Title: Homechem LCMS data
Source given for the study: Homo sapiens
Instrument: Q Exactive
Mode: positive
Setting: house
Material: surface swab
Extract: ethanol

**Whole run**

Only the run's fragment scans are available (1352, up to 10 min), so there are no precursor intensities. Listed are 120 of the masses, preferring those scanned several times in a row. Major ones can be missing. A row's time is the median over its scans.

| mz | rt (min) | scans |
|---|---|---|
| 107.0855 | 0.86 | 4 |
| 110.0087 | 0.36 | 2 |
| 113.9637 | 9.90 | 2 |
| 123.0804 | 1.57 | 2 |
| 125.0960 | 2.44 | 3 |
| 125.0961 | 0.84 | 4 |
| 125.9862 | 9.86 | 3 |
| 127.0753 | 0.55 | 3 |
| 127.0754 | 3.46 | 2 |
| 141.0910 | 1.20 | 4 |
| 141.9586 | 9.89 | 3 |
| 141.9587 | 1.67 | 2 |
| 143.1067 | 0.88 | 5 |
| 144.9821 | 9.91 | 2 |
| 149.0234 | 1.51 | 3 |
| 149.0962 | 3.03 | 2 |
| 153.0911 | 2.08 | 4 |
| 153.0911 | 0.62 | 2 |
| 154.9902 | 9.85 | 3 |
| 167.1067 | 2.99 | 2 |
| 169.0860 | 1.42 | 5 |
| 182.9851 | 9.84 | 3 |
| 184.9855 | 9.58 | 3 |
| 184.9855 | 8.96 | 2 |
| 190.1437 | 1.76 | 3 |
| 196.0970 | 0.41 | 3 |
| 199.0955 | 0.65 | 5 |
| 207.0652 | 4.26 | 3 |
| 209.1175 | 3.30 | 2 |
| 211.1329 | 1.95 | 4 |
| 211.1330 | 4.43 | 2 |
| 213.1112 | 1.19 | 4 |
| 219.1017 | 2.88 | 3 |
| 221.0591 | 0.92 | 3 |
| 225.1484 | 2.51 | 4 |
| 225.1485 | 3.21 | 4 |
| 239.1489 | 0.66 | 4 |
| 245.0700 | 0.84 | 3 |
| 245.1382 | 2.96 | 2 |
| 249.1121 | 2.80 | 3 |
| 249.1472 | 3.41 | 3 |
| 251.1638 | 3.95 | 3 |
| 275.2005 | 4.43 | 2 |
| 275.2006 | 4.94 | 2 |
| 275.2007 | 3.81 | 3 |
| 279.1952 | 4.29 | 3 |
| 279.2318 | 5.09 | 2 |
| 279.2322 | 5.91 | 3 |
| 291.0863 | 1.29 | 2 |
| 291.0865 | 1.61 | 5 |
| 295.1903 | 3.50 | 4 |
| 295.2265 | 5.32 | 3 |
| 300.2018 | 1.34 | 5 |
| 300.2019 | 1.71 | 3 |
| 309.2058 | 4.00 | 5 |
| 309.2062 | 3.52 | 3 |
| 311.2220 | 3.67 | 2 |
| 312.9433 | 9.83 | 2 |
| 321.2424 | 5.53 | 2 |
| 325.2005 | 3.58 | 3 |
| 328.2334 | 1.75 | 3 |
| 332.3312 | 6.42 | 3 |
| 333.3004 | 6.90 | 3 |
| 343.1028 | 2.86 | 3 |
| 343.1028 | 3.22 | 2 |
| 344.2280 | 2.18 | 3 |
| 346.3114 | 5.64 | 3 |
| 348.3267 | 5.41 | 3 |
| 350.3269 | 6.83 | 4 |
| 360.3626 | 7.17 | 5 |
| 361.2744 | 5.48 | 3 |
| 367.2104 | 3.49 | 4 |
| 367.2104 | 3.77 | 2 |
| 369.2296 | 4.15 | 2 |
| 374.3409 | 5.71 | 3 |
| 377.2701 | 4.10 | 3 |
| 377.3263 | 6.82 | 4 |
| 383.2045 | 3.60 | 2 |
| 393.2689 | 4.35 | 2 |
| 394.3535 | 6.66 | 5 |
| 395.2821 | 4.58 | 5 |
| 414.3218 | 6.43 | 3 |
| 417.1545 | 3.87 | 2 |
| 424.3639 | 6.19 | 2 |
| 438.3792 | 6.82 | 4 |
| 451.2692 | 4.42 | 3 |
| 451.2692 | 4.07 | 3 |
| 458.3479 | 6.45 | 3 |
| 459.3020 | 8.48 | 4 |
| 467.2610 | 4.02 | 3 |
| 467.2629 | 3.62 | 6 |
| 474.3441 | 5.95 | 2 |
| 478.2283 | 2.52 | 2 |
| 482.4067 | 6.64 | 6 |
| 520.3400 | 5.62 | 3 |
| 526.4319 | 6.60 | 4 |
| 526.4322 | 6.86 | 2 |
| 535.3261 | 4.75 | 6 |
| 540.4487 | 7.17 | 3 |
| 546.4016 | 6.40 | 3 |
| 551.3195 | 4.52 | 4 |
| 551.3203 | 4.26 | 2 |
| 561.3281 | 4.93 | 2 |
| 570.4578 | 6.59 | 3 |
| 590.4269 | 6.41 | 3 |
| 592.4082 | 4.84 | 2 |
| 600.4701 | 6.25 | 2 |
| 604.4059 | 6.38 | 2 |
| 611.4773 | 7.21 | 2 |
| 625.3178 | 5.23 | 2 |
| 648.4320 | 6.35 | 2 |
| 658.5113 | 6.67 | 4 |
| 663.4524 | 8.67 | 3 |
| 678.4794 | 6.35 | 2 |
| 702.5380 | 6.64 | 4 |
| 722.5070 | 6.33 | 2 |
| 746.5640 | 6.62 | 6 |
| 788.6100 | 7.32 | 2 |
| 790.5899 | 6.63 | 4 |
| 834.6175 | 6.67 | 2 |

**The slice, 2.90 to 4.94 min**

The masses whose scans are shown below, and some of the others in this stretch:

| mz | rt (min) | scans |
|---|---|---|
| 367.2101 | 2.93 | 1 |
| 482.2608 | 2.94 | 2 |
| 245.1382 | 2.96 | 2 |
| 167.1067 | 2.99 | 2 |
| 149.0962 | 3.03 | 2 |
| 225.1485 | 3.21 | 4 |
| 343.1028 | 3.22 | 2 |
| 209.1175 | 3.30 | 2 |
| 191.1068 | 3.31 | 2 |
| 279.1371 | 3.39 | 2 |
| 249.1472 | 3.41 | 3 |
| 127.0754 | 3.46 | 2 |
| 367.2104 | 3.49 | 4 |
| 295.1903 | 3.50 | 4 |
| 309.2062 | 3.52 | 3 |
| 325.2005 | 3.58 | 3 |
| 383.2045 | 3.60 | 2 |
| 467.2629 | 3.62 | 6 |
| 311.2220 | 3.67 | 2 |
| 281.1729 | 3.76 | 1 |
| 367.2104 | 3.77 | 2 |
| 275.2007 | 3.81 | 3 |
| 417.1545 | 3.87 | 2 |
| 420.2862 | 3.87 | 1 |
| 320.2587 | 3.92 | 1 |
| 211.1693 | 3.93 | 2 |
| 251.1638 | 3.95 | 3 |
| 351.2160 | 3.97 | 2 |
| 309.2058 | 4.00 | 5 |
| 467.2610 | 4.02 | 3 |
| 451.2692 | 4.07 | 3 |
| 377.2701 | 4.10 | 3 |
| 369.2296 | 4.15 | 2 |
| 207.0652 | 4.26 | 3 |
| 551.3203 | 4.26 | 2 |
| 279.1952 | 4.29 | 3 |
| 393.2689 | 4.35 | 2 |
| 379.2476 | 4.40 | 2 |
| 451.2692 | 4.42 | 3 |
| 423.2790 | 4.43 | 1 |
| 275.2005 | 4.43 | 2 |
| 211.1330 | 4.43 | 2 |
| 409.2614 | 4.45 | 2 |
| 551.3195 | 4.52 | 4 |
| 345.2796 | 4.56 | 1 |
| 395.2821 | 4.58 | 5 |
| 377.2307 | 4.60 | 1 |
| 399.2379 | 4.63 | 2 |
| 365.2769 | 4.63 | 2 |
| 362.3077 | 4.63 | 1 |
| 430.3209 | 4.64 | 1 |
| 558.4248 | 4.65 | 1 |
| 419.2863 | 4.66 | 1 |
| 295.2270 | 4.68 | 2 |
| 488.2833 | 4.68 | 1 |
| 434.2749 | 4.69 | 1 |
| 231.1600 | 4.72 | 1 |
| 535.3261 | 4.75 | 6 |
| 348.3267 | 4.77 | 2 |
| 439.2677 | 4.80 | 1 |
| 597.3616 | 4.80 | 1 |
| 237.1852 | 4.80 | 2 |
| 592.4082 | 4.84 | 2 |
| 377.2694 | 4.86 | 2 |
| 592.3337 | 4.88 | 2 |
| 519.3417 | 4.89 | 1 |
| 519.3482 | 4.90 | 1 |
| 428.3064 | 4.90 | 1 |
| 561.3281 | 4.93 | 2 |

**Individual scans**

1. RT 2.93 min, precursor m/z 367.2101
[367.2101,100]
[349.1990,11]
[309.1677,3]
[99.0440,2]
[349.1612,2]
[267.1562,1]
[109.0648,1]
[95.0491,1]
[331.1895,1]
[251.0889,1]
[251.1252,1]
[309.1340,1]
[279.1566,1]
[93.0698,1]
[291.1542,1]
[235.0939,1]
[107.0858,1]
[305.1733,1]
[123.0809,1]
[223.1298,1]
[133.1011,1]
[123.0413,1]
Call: Likely formula C18H32O6 ([M+Na]+, ion C18H32NaO6+). Confidence 0.91.
Peaks:
- 93.0698 = C7H9+
- 95.0491 = C6H7O+
- 99.0440 = C5H7O2+
- 107.0858 = C8H11+
- 109.0648 = C7H9O+
- 123.0413 = C5H8NaO2+
- 123.0809 = C8H11O+
- 133.1011 = C10H13+
- 223.1298 = C11H20NaO3+
- 235.0939 = C11H16NaO4+
- 251.0889 = C11H16NaO5+
- 251.1252 = C12H20NaO4+
- 267.1562 = C13H24NaO4+
- 279.1566 = C14H24NaO4+
- 305.1733 = C16H26NaO4+
- 309.1677 = C15H26NaO5+
- 349.1990 = C18H30NaO5+
- 367.2101 = C18H32NaO6+ (precursor)

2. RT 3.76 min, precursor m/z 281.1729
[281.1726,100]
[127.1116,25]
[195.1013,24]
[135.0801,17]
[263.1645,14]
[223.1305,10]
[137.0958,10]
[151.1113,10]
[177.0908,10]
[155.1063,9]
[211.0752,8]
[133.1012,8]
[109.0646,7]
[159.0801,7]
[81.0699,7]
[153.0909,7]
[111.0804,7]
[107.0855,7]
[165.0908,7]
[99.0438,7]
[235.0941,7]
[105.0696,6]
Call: Candidate ion formulas, none certain: C14H26NaO4+, score 0.14. By mass alone: 155.1063 C9H15O2+, 151.1113 C10H15O+, 137.0958 C9H13O+, 135.0801 C9H11O+, 133.1012 C10H13+, 127.1116 C8H15O+, 111.0804 C7H11O+, 109.0646 C7H9O+, 107.0855 C8H11+, 105.0696 C8H9+, 99.0438 C5H7O2+, 81.0699 C6H9+.

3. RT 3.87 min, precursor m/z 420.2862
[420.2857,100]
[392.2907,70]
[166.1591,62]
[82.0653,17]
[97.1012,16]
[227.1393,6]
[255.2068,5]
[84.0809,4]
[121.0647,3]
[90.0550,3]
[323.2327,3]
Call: Candidate ion formulas, none certain: C23H38N3O4+, score 0.71. If right, neutral C23H37N3O4, [M+H]+. Under C23H38N3O4+: fragments: 392.2907 C22H38N3O3+, 323.2327 C18H31N2O3+, 255.2068 C14H27N2O2+, 227.1393 C11H19N2O3+, 166.1591 C11H20N+, 121.0647 C8H9O+, 97.1012 C7H13+, 90.0550 C3H8NO2+, 84.0809 C5H10N+, 82.0653 C5H8N+. Mass differences fit CO to 392.2907.

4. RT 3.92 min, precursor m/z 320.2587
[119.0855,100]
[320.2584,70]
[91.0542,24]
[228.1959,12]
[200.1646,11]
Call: Likely formula C20H33NO2 ([M+H]+, ion C20H34NO2+). Confidence 0.71.
Peaks:
- 91.0542 = C7H7+
- 119.0855 = C9H11+
- 200.1646 = C11H22NO2+
- 228.1959 = C13H26NO2+
- 320.2584 = C20H34NO2+ (precursor)

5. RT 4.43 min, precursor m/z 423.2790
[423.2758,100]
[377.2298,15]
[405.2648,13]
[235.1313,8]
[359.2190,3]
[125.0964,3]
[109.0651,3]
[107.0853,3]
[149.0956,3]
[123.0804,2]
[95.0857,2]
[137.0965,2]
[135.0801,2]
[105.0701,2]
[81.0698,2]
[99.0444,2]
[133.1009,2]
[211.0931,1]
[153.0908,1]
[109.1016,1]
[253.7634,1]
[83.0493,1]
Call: By mass alone: 137.0965 C9H13O+, 135.0801 C9H11O+, 133.1009 C10H13+, 125.0964 C8H13O+, 123.0804 C8H11O+, 109.1016 C8H13+, 109.0651 C7H9O+, 107.0853 C8H11+, 105.0701 C8H9+, 99.0444 C5H7O2+, 95.0857 C7H11+, 83.0493 C5H7O+, 81.0698 C6H9+.

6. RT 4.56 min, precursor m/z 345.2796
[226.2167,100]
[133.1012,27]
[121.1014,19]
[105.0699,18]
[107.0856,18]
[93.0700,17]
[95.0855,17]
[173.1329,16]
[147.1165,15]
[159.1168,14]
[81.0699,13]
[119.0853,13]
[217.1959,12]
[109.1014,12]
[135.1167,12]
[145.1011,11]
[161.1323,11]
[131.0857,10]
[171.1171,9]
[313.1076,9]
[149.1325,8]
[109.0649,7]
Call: Ion formula C23H37O2+; adduct and structure open. Confidence 0.94.
Peaks:
- 81.0699 = C6H9+
- 93.0700 = C7H9+
- 95.0855 = C7H11+
- 105.0699 = C8H9+
- 107.0856 = C8H11+
- 109.0649 = C7H9O+
- 109.1014 = C8H13+
- 119.0853 = C9H11+
- 121.1014 = C9H13+
- 131.0857 = C10H11+
- 133.1012 = C10H13+
- 135.1167 = C10H15+
- 145.1011 = C11H13+
- 147.1165 = C11H15+
- 149.1325 = C11H17+
- 159.1168 = C12H15+
- 161.1323 = C12H17+
- 171.1171 = C13H15+
- 173.1329 = C13H17+
- 217.1959 = C16H25+

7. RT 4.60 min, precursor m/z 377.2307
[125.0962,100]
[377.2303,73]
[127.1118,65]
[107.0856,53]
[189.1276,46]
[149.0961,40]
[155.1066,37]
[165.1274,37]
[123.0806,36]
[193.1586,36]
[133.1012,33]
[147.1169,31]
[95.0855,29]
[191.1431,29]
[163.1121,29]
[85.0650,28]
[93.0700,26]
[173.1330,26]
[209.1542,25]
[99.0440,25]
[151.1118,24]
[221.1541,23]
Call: Tentative composition C22H33O5+. Confidence 0.84.
Peaks:
- 85.0650 = C5H9O+
- 93.0700 = C7H9+
- 95.0855 = C7H11+
- 99.0440 = C5H7O2+
- 107.0856 = C8H11+
- 123.0806 = C8H11O+
- 125.0962 = C8H13O+
- 127.1118 = C8H15O+
- 133.1012 = C10H13+
- 147.1169 = C11H15+
- 149.0961 = C10H13O+
- 151.1118 = C10H15O+
- 155.1066 = C9H15O2+
- 163.1121 = C11H15O+
- 165.1274 = C11H17O+
- 173.1330 = C13H17+
- 189.1276 = C13H17O+
- 191.1431 = C13H19O+
- 193.1586 = C13H21O+
- 209.1542 = C13H21O2+
- 221.1541 = C14H21O2+
- 377.2303 = C22H33O5+ (precursor)

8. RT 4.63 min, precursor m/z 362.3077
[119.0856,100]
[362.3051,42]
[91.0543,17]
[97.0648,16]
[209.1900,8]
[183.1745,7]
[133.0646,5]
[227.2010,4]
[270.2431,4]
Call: Tentative composition C23H40NO2+. Confidence 0.80.
Peaks:
- 91.0543 = C7H7+
- 97.0648 = C6H9O+
- 119.0856 = C9H11+
- 133.0646 = C9H9O+
- 183.1745 = C12H23O+
- 209.1900 = C14H25O+
- 227.2010 = C14H27O2+
- 270.2431 = C16H32NO2+
- 362.3051 = C23H40NO2+ (precursor)

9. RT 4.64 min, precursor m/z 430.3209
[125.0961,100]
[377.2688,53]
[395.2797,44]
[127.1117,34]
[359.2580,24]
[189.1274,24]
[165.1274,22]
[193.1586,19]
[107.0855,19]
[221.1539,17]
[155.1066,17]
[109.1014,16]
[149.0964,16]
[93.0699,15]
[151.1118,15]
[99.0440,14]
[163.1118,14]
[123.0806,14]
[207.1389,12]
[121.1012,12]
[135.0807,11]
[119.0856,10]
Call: By mass alone: 165.1274 C11H17O+, 163.1118 C11H15O+, 155.1066 C9H15O2+, 151.1118 C10H15O+, 149.0964 C10H13O+, 135.0807 C9H11O+, 127.1117 C8H15O+, 125.0961 C8H13O+, 123.0806 C8H11O+, 121.1012 C9H13+, 119.0856 C9H11+, 109.1014 C8H13+, 107.0855 C8H11+, 99.0440 C5H7O2+, 93.0699 C7H9+.

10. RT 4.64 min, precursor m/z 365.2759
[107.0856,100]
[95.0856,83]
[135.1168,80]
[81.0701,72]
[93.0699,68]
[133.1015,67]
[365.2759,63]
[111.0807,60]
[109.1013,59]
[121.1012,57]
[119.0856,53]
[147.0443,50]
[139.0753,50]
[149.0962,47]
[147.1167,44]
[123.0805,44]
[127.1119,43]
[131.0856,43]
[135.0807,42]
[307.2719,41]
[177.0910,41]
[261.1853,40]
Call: [M+Na]+ of C19H38N2O3; a weak lead is Lauramidopropyl betaine, CCCCCCCCCCCC(=O)NCCC[N+](C)(C)CC(=O)[O-] or something close to it. This scan alone may not settle the call. Confidence 0.51.
Peaks:
- 81.0701 = C6H9+
- 93.0699 = C7H9+
- 95.0856 = C7H11+
- 107.0856 = C8H11+
- 109.1013 = C8H13+
- 111.0807 = C7H11O+
- 119.0856 = C9H11+
- 121.1012 = C9H13+
- 123.0805 = C8H11O+
- 127.1119 = C8H15O+
- 131.0856 = C10H11+
- 133.1015 = C10H13+
- 135.0807 = C9H11O+
- 135.1168 = C10H15+
- 139.0753 = C8H11O2+
- 147.1167 = C11H15+
- 149.0962 = C10H13O+
- 177.0910 = C11H13O2+
- 307.2719 = C17H36N2NaO+
- 365.2759 = C19H38N2NaO3+ (precursor)

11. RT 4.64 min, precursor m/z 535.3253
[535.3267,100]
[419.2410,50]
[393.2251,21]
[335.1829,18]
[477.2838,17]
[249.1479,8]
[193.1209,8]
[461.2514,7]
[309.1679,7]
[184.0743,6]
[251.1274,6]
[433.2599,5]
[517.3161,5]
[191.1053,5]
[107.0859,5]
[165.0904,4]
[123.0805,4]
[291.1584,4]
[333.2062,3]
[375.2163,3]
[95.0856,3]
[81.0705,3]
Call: Candidate ion formulas, none certain: C29H44N4NaO4+, score 0.09. By mass alone: 123.0805 C8H11O+, 107.0859 C8H11+, 95.0856 C7H11+.

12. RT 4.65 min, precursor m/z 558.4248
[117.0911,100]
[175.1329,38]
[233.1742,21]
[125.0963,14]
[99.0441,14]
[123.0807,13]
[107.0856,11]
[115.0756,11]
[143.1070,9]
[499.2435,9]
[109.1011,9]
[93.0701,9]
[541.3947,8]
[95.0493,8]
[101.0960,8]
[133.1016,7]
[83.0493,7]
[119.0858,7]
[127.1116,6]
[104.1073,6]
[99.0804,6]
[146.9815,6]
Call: Candidate ion formulas, none certain: C33H56N3O4+, score 0.43. By mass alone: 143.1070 C8H15O2+, 133.1016 C10H13+, 127.1116 C8H15O+, 125.0963 C8H13O+, 123.0807 C8H11O+, 119.0858 C9H11+, 117.0911 C6H13O2+, 115.0756 C6H11O2+, 109.1011 C8H13+, 107.0856 C8H11+, 104.1073 C5H14NO+, 101.0960 C6H13O+, 99.0804 C6H11O+, 99.0441 C5H7O2+, 95.0493 C6H7O+, 93.0701 C7H9+, 83.0493 C5H7O+.

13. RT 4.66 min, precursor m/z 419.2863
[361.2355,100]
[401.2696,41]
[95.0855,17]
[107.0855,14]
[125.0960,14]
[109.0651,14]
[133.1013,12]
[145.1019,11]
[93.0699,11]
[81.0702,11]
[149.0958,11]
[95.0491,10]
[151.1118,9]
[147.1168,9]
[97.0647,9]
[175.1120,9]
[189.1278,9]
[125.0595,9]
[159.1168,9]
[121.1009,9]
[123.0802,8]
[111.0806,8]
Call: By mass alone: 159.1168 C12H15+, 151.1118 C10H15O+, 149.0958 C10H13O+, 147.1168 C11H15+, 133.1013 C10H13+, 125.0960 C8H13O+, 125.0595 C7H9O2+, 123.0802 C8H11O+, 121.1009 C9H13+, 111.0806 C7H11O+, 109.0651 C7H9O+, 107.0855 C8H11+, 97.0647 C6H9O+, 95.0855 C7H11+, 95.0491 C6H7O+, 93.0699 C7H9+, 81.0702 C6H9+.

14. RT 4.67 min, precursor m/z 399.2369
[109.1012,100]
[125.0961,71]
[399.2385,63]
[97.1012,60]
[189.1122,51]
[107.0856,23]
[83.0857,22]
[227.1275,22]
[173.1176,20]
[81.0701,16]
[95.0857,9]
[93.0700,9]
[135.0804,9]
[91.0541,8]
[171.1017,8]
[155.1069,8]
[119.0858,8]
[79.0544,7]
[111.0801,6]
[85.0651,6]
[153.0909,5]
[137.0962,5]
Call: Likely formula C21H34O7 ([M+H]+, ion C21H35O7+). Confidence 0.74.
Peaks:
- 79.0544 = C6H7+
- 81.0701 = C6H9+
- 83.0857 = C6H11+
- 85.0651 = C5H9O+
- 91.0541 = C7H7+
- 93.0700 = C7H9+
- 95.0857 = C7H11+
- 97.1012 = C7H13+
- 107.0856 = C8H11+
- 109.1012 = C8H13+
- 111.0801 = C7H11O+
- 119.0858 = C9H11+
- 125.0961 = C8H13O+
- 135.0804 = C9H11O+
- 137.0962 = C9H13O+
- 153.0909 = C9H13O2+
- 155.1069 = C9H15O2+
- 171.1017 = C9H15O3+
- 173.1176 = C9H17O3+
- 189.1122 = C9H17O4+
- 227.1275 = C12H19O4+
- 399.2385 = C21H35O7+ (precursor)

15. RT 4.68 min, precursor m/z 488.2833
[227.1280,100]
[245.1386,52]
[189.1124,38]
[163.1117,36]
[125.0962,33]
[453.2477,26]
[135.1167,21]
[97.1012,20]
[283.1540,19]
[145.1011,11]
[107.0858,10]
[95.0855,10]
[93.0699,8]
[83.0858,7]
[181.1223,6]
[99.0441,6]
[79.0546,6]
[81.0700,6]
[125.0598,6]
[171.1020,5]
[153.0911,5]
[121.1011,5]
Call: By mass alone: 171.1020 C9H15O3+, 163.1117 C11H15O+, 153.0911 C9H13O2+, 145.1011 C11H13+, 135.1167 C10H15+, 125.0962 C8H13O+, 125.0598 C7H9O2+, 107.0858 C8H11+, 99.0441 C5H7O2+, 97.1012 C7H13+, 95.0855 C7H11+, 93.0699 C7H9+, 83.0858 C6H11+, 81.0700 C6H9+, 79.0546 C6H7+.

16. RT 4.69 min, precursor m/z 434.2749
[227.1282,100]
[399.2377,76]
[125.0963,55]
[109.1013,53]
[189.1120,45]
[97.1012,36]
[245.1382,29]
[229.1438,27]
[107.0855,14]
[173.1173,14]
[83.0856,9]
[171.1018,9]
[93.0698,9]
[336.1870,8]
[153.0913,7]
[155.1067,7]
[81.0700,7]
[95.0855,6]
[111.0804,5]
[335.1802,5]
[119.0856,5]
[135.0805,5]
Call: Tentative composition C21H40NO8+.
Peaks:
- 81.0700 = C6H9+
- 83.0856 = C6H11+
- 93.0698 = C7H9+
- 95.0855 = C7H11+
- 97.1012 = C7H13+
- 107.0855 = C8H11+
- 109.1013 = C8H13+
- 111.0804 = C7H11O+
- 119.0856 = C9H11+
- 125.0963 = C8H13O+
- 135.0805 = C9H11O+
- 153.0913 = C9H13O2+
- 155.1067 = C9H15O2+
- 171.1018 = C9H15O3+
- 173.1173 = C9H17O3+
- 189.1120 = C9H17O4+
- 227.1282 = C12H19O4+
- 229.1438 = C12H21O4+
- 245.1382 = C12H21O5+
- 399.2377 = C21H35O7+

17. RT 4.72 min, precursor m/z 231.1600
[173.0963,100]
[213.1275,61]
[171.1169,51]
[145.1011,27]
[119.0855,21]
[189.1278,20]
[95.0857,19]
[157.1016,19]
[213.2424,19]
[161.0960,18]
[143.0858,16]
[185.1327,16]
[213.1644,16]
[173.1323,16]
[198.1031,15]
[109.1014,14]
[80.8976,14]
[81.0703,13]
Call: Tentative composition C12H23O4+. This scan alone may not settle the call.

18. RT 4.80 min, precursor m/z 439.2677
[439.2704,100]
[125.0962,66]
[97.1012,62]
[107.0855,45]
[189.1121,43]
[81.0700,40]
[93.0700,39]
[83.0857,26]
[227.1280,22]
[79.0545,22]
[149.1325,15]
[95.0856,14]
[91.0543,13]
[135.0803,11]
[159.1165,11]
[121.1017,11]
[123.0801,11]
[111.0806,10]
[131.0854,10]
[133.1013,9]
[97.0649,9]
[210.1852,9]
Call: Tentative composition C24H39O7+. Confidence 0.74.
Peaks:
- 79.0545 = C6H7+
- 81.0700 = C6H9+
- 83.0857 = C6H11+
- 91.0543 = C7H7+
- 93.0700 = C7H9+
- 95.0856 = C7H11+
- 97.0649 = C6H9O+
- 97.1012 = C7H13+
- 107.0855 = C8H11+
- 111.0806 = C7H11O+
- 121.1017 = C9H13+
- 123.0801 = C8H11O+
- 125.0962 = C8H13O+
- 131.0854 = C10H11+
- 133.1013 = C10H13+
- 135.0803 = C9H11O+
- 149.1325 = C11H17+
- 159.1165 = C12H15+
- 189.1121 = C9H17O4+
- 227.1280 = C12H19O4+
- 439.2704 = C24H39O7+ (precursor)

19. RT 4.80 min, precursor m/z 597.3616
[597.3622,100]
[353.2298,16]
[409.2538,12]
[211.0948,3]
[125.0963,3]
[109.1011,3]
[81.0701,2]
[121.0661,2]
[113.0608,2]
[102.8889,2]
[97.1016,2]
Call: Likely formula C30H54O10 ([M+Na]+, ion C30H54NaO10+). Confidence 0.85.
Peaks:
- 81.0701 = C6H9+
- 97.1016 = C7H13+
- 109.1011 = C8H13+
- 125.0963 = C8H13O+
- 211.0948 = C9H16NaO4+
- 353.2298 = C18H34NaO5+
- 597.3622 = C30H54NaO10+ (precursor)

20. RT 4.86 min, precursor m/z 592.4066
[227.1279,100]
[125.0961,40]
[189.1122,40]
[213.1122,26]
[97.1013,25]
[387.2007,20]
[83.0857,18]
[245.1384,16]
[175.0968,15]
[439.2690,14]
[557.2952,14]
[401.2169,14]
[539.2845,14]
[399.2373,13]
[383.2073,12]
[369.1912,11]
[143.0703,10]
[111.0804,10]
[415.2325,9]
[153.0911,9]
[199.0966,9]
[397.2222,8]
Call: Comes out with scan 19, and the two masses fit one molecule, C30H54O10, as [M+Na]+ there and [M+NH4]+ here. The ion is then C30H58NO10+.
Peaks:
- 83.0857 = C6H11+
- 97.1013 = C7H13+
- 111.0804 = C7H11O+
- 125.0961 = C8H13O+
- 143.0703 = C7H11O3+
- 153.0911 = C9H13O2+
- 175.0968 = C8H15O4+
- 189.1122 = C9H17O4+
- 199.0966 = C10H15O4+
- 213.1122 = C11H17O4+
- 227.1279 = C12H19O4+
- 245.1384 = C12H21O5+

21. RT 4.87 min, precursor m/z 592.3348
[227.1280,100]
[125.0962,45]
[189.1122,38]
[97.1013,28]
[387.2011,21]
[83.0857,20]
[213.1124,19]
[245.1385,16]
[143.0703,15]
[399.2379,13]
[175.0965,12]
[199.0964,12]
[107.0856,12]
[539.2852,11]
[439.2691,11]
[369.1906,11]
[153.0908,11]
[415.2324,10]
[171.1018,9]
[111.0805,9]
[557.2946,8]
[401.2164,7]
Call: Tentative composition C28H50NO12+.
Peaks:
- 83.0857 = C6H11+
- 97.1013 = C7H13+
- 107.0856 = C8H11+
- 111.0805 = C7H11O+
- 125.0962 = C8H13O+
- 143.0703 = C7H11O3+
- 153.0908 = C9H13O2+
- 171.1018 = C9H15O3+
- 175.0965 = C8H15O4+
- 189.1122 = C9H17O4+
- 199.0964 = C10H15O4+
- 213.1124 = C11H17O4+
- 227.1280 = C12H19O4+
- 245.1385 = C12H21O5+
- 369.1906 = C19H29O7+
- 387.2011 = C19H31O8+
- 399.2379 = C21H35O7+
- 401.2164 = C20H33O8+
- 415.2324 = C21H35O8+
- 439.2691 = C24H39O7+
- 539.2852 = C28H43O10+
- 557.2946 = C28H45O11+

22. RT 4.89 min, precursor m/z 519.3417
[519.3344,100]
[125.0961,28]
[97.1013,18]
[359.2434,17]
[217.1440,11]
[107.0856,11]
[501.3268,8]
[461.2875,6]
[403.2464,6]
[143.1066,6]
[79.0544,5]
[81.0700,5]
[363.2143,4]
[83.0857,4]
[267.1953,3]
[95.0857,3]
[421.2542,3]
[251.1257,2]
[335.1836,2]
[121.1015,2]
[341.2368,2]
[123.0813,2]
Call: By mass alone: 143.1066 C8H15O2+, 125.0961 C8H13O+, 121.1015 C9H13+, 107.0856 C8H11+, 97.1013 C7H13+, 95.0857 C7H11+, 83.0857 C6H11+, 81.0700 C6H9+, 79.0544 C6H7+.

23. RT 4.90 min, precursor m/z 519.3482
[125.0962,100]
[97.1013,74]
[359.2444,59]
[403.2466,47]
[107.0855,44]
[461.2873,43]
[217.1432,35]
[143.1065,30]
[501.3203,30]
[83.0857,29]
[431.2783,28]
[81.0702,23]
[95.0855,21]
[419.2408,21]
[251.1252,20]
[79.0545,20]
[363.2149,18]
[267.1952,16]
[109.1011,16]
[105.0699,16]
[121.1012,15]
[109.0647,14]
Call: By mass alone: 143.1065 C8H15O2+, 125.0962 C8H13O+, 121.1012 C9H13+, 109.1011 C8H13+, 109.0647 C7H9O+, 107.0855 C8H11+, 105.0699 C8H9+, 97.1013 C7H13+, 95.0855 C7H11+, 83.0857 C6H11+, 81.0702 C6H9+, 79.0545 C6H7+.

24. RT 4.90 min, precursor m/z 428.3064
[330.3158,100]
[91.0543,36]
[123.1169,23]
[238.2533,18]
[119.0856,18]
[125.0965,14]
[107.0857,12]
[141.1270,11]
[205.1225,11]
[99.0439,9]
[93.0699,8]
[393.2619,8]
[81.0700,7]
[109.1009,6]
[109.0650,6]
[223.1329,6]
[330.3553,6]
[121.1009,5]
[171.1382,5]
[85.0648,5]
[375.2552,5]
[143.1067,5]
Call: By mass alone: 171.1382 C10H19O2+, 141.1270 C9H17O+, 125.0965 C8H13O+, 123.1169 C9H15+, 121.1009 C9H13+, 119.0856 C9H11+, 109.1009 C8H13+, 109.0650 C7H9O+, 107.0857 C8H11+, 99.0439 C5H7O2+, 93.0699 C7H9+, 91.0543 C7H7+, 81.0700 C6H9+. Commonly read as 91.0543 (benzyl or tropylium), though other structures fit.

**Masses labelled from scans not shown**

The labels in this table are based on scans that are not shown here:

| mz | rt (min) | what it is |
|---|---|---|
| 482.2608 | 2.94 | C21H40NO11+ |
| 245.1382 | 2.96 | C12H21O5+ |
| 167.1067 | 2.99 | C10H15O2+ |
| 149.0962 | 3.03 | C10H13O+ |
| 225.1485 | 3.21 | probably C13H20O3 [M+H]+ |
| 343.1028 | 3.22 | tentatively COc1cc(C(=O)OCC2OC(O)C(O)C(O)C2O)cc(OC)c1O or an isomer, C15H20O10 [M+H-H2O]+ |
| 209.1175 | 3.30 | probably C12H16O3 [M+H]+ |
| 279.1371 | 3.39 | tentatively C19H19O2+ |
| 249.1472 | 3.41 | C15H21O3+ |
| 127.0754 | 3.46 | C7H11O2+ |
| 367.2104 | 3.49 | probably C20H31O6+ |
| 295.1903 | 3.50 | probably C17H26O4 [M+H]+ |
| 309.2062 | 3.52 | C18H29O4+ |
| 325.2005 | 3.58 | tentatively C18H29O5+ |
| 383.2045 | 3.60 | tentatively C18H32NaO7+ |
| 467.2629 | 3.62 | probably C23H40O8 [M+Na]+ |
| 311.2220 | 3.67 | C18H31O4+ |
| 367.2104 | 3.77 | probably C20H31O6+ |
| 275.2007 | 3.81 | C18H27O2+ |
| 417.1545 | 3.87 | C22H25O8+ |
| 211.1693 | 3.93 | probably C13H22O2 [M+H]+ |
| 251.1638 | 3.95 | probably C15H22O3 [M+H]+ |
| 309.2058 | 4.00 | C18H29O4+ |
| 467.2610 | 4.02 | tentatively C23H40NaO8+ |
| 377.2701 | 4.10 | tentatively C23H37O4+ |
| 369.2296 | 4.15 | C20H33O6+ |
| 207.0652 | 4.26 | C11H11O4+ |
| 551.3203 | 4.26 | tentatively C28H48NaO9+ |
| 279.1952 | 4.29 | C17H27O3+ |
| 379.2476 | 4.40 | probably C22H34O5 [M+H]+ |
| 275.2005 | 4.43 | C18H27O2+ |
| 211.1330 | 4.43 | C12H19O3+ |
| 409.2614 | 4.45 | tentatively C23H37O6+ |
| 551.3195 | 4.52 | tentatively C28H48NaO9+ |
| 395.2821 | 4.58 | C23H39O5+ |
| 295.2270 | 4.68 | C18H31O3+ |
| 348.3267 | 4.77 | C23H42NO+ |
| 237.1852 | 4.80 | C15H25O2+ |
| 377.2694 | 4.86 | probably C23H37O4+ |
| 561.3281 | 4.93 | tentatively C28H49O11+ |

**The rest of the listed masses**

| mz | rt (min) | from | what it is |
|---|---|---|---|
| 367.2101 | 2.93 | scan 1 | probably C18H32O6 [M+Na]+ |
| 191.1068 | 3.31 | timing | probably [M+H-H2O]+ of the molecule that gives 209.1175 (C12H16O3) |
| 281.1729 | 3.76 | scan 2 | unknown |
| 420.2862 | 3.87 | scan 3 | unknown |
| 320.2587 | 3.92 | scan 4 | probably C20H33NO2 [M+H]+ |
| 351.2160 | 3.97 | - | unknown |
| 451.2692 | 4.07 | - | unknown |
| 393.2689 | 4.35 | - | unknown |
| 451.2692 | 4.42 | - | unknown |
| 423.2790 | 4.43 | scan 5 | unknown |
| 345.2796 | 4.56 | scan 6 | C23H37O2+ |
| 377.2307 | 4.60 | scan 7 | tentatively C22H33O5+ |
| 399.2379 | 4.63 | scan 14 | probably C21H34O7 [M+H]+ |
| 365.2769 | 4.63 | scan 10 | tentatively Lauramidopropyl betaine or an isomer, C19H38N2O3 [M+Na]+, usually a lab contaminant |
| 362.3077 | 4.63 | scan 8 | tentatively C23H40NO2+ |
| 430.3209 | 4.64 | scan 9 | unknown |
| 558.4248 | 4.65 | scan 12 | unknown |
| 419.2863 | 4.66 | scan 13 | unknown |
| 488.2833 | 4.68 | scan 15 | unknown |
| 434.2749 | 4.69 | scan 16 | tentatively C21H40NO8+ |
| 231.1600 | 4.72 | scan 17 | tentatively C12H23O4+ |
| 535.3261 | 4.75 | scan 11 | unknown |
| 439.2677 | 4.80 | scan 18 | tentatively C24H39O7+ |
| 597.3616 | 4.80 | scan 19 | probably C30H54O10 [M+Na]+ |
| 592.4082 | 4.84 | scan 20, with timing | probably [M+NH4]+ of the molecule that gives 597.3616 (C30H54O10) |
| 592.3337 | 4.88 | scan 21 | tentatively C28H50NO12+ |
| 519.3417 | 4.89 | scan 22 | unknown |
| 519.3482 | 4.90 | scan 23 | unknown |
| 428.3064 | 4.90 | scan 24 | unknown |

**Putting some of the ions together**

- At 3.30 min, 2 masses probably come from one molecule, C12H16O3: 209.1175 [M+H]+ and 191.1068 [M+H-H2O]+.
- At 4.80 min, 2 masses probably come from one molecule, C30H54O10: 597.3616 [M+Na]+ and 592.4082 [M+NH4]+.